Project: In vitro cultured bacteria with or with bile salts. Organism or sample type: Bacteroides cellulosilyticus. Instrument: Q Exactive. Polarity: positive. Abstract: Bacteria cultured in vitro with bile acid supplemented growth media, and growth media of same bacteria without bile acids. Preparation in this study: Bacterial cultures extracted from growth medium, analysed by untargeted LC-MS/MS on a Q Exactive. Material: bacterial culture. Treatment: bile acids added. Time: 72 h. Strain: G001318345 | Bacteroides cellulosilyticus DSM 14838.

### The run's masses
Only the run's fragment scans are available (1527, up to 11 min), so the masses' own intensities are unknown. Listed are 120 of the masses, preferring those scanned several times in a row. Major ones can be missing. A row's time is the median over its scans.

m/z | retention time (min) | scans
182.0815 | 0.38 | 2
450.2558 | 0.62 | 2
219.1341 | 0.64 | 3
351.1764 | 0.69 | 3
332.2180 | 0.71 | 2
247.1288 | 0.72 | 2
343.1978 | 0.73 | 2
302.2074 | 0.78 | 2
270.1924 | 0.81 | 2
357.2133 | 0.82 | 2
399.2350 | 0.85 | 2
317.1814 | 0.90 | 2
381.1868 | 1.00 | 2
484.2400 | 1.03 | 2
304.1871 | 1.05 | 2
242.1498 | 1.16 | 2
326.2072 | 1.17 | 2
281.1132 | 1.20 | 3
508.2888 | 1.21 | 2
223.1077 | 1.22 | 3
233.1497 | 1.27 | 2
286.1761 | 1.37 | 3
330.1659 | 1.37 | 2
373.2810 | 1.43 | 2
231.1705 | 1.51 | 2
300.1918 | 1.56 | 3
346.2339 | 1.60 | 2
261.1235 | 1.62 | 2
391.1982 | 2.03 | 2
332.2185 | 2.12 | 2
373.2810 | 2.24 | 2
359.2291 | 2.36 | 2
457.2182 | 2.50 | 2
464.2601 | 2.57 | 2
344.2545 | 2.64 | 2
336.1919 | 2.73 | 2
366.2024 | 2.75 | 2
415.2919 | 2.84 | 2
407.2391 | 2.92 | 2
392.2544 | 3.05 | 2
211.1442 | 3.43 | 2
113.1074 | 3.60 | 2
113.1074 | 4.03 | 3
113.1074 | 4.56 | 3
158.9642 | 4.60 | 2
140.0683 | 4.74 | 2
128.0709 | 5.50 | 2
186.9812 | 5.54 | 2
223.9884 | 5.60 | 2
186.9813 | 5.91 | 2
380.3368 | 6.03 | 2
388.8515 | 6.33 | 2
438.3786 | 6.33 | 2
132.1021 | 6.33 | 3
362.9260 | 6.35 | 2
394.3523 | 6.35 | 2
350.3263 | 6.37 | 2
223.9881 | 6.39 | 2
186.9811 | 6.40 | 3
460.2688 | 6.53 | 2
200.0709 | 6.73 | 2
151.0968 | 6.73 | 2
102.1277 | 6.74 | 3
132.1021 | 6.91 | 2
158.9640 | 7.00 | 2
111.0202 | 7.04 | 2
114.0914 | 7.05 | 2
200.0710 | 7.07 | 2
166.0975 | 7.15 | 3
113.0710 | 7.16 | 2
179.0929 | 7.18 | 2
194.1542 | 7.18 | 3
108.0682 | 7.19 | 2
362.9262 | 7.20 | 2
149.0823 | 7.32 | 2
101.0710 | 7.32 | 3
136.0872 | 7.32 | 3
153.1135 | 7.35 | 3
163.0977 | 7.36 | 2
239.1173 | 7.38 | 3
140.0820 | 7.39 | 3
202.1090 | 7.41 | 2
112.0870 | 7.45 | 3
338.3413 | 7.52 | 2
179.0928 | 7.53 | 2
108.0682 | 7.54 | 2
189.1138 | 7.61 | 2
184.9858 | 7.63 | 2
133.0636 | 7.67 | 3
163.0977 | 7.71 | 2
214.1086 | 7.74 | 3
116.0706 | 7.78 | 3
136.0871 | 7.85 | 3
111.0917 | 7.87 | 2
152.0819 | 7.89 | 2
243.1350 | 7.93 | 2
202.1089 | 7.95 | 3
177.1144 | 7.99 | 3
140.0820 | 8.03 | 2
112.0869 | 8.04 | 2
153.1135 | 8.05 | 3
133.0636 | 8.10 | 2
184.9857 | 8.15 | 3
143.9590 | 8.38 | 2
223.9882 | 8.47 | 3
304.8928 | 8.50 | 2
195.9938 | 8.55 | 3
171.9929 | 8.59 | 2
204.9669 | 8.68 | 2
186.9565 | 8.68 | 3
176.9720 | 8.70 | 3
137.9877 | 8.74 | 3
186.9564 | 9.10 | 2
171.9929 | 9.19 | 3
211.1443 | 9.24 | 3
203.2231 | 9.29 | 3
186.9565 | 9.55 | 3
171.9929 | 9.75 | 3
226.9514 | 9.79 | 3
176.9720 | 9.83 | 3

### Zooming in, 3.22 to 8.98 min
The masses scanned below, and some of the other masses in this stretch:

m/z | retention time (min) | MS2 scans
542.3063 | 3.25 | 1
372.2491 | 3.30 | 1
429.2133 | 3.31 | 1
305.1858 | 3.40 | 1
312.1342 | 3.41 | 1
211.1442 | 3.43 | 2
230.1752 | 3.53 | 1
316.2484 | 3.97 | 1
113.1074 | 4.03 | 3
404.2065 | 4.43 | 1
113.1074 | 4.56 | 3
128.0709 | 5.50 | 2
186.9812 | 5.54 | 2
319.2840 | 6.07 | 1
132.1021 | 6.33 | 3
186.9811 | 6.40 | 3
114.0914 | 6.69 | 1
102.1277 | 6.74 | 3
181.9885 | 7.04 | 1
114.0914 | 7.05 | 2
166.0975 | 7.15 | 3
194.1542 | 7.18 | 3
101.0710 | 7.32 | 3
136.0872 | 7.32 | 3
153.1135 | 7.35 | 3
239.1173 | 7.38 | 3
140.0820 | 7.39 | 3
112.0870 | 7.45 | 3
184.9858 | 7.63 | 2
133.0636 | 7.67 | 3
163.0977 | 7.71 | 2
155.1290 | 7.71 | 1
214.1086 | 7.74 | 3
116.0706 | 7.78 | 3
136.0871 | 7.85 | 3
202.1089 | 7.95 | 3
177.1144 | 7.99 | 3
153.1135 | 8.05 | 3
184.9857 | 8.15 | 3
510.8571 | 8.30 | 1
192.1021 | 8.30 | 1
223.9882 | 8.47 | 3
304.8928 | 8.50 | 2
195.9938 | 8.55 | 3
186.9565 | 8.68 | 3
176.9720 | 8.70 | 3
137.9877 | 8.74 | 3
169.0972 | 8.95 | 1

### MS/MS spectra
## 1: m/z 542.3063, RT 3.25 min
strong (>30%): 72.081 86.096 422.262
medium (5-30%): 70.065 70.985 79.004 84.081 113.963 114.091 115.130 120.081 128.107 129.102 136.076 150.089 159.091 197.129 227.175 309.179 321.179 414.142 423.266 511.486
Tentative formulas, best first: C26H44N3O9+ 0.08. Fragments with one fitting formula: 129.102 C6H13N2O+, 120.081 C8H10N+, 86.096 C5H12N+, 72.081 C4H10N+, 70.065 C4H8N+. Commonly read as 120.081 (phenylalanine immonium), 86.096 (leucine or isoleucine immonium), 70.065 (proline immonium), though other structures fit.

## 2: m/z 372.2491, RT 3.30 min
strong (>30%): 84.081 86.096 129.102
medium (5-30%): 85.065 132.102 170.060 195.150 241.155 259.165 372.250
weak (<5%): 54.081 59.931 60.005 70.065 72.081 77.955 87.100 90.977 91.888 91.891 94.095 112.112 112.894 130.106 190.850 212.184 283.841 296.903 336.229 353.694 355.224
C18H34N3O5+; most likely C18H33N3O5 as [M+H]+. No structure assigned. Estimated probability 0.89.

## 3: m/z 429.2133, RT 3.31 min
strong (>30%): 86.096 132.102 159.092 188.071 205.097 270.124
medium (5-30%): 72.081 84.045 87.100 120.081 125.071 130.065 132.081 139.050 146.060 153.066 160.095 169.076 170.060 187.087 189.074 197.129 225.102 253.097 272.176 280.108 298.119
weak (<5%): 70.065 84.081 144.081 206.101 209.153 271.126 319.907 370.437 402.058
Level 3: related to the [M+H]+ ion of Neogen, CCC(C)C(N)C(=O)NC(CCC(=O)O)C(=O)NC(Cc1c[nH]c2ccccc12)C(=O)O, with -H2O (-18.0106 Da). That gives C22H29N4O5+. The link is tentative.

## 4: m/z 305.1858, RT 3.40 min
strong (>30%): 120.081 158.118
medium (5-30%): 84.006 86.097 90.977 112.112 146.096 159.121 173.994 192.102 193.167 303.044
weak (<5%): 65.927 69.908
Ion formula C17H25N2O3+; adduct and structure open. Estimated probability 0.99.
Ranked candidates for C17H24N2O3 [M+H]+: CC(C)CC(NC(C)C(=O)N1CCc2ccccc21)C(=O)O (in silico), p=7% | Ethylaminobenzylmethylcarbonyl group, CCCCC(C(=O)O)N1CCNC(Cc2ccccc2)C1=O, p=7% | something else, p=86%

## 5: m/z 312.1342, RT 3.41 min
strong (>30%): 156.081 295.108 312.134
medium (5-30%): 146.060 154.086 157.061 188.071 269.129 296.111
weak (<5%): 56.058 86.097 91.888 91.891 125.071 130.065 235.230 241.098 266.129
C17H18N3O3+; most likely C17H17N3O3 as [M+H]+. No structure assigned. Estimated probability 0.82.

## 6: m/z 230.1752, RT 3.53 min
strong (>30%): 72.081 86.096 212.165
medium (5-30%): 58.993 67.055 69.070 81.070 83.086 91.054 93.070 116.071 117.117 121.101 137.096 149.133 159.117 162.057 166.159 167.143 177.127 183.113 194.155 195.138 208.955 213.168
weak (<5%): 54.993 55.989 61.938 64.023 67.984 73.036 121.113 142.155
Ion formula C12H24NO3+; adduct and structure open. Estimated probability 0.99.

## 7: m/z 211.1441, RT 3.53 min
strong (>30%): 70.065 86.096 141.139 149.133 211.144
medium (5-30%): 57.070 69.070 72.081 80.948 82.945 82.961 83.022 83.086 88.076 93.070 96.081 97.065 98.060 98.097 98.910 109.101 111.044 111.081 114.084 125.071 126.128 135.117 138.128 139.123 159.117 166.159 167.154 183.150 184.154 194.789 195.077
Ion formula C11H19N2O2+; adduct and structure open. Estimated probability 1.00.
Ranked candidates for C11H18N2O2 [M+H]+: Cyclo(proline-leucine), CC(C)CC1NC(=O)C2CCCN2C1=O, p=17% | something else, p=83%

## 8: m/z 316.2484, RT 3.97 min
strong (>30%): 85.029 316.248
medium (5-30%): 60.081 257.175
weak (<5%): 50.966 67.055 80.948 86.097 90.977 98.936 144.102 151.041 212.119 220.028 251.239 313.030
acylcarnitine; CAR 10:0; C17H33NO4; [M+H]+.

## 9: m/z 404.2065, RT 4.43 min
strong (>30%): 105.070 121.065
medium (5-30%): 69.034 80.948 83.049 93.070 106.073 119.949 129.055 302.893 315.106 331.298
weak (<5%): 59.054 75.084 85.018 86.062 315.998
C22H30NO6+; most likely C22H26O6 as [M+NH4]+. No structure assigned. Estimated probability 0.94.
Ranked candidates for C22H26O6 [M+NH4]+: Cc1ccc(C2OC3COC(c4ccc(C)cc4)OC3C(C(O)CO)O2)cc1, p=47% | Cc1ccc(C2OCC(C(O)C(O)C3COC(c4ccc(C)cc4)O3)O2)cc1, p=9% | Cc1ccccc1C1OC2COC(c3ccccc3C)OC2C(C(O)CO)O1, p=4% | Cc1ccc(C2OCC(C3OC(c4ccc(C)cc4)OC3C(O)CO)O2)cc1, p=3% | something else, p=37%

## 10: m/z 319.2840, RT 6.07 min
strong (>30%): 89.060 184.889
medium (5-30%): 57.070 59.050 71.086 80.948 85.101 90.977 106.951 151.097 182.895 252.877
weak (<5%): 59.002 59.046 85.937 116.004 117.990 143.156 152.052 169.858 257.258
Ion formula C18H39O4+; adduct and structure open. A better scan would help confirm this. Some main peaks are unassigned, so the spectrum may be mixed.

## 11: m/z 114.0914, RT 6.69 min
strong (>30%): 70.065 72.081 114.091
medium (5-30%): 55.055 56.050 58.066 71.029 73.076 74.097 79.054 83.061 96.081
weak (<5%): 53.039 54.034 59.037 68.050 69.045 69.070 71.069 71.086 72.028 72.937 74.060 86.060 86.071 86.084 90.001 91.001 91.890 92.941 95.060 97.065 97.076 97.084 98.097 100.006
Ion formula C6H12NO+; adduct and structure open. Estimated probability 0.96.

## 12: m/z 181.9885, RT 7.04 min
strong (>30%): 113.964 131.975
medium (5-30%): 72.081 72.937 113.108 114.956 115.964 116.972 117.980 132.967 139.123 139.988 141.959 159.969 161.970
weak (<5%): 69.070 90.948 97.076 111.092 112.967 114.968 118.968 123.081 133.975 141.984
Likely inorganic or metal-containing ion. Estimated probability 0.80.

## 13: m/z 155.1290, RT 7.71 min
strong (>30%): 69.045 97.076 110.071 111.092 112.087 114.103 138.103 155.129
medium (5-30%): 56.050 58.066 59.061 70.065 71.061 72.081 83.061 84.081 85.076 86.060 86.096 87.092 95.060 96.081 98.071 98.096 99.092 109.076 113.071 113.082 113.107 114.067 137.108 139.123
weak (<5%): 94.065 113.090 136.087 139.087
Ion formula C7H15N4+; adduct and structure open. Estimated probability 1.00.

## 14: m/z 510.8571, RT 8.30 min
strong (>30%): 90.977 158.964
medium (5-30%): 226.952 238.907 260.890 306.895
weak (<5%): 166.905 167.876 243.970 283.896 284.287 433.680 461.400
Likely inorganic or metal-containing ion. Estimated probability 0.80.

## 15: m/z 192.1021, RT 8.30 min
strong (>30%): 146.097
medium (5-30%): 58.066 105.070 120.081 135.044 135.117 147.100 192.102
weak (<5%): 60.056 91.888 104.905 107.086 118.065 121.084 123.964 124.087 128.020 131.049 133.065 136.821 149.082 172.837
Ion formula C11H14NO2+; adduct and structure open. Estimated probability 1.00.

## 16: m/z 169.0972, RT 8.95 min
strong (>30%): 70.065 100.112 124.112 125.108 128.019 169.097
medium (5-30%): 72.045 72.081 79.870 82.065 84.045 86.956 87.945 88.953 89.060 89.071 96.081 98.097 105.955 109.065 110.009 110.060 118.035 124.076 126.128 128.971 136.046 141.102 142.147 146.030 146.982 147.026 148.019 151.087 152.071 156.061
C8H13N2O2+; most likely C8H12N2O2 as [M+H]+. No structure assigned.

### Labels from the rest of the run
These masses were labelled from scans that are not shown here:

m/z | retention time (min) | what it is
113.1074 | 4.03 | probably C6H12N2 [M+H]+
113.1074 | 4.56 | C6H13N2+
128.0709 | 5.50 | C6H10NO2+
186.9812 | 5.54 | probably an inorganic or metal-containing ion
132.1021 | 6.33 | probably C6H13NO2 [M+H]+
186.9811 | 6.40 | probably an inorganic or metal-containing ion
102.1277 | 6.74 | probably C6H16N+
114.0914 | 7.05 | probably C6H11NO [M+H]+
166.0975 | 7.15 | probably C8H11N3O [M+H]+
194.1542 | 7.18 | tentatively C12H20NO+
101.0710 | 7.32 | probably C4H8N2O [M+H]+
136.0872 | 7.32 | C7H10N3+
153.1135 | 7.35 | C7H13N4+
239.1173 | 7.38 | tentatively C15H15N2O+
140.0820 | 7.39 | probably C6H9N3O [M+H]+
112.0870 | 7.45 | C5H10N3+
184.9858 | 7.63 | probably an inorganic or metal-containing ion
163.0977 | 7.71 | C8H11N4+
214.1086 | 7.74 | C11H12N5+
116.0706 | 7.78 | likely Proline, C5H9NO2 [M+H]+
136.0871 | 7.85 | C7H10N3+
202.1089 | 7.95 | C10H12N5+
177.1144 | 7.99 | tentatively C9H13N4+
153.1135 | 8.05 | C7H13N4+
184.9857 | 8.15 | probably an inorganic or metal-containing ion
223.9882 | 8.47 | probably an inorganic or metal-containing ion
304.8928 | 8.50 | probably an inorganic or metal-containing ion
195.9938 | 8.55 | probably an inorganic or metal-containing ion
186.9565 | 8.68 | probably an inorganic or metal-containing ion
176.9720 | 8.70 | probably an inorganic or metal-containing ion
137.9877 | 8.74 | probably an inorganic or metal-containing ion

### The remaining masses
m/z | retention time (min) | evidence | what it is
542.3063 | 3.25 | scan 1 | unlabelled
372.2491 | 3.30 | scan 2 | probably C18H33N3O5 [M+H]+
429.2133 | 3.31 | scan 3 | C22H29N4O5+
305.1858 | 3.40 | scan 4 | C17H25N2O3+
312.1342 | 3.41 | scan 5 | probably C17H17N3O3 [M+H]+
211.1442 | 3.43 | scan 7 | C11H19N2O2+
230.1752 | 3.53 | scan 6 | C12H24NO3+
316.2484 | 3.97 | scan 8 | CAR 10:0, C17H33NO4 [M+H]+
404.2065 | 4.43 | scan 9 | probably C22H26O6 [M+NH4]+
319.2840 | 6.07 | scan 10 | probably C18H39O4+ (the spectrum may be mixed)
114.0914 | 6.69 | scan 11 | C6H12NO+
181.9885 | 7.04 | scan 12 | probably an inorganic or metal-containing ion
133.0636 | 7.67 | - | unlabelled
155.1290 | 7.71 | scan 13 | C7H15N4+
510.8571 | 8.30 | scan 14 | probably an inorganic or metal-containing ion
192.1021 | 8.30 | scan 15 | C11H14NO2+
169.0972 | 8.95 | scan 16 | probably C8H12N2O2 [M+H]+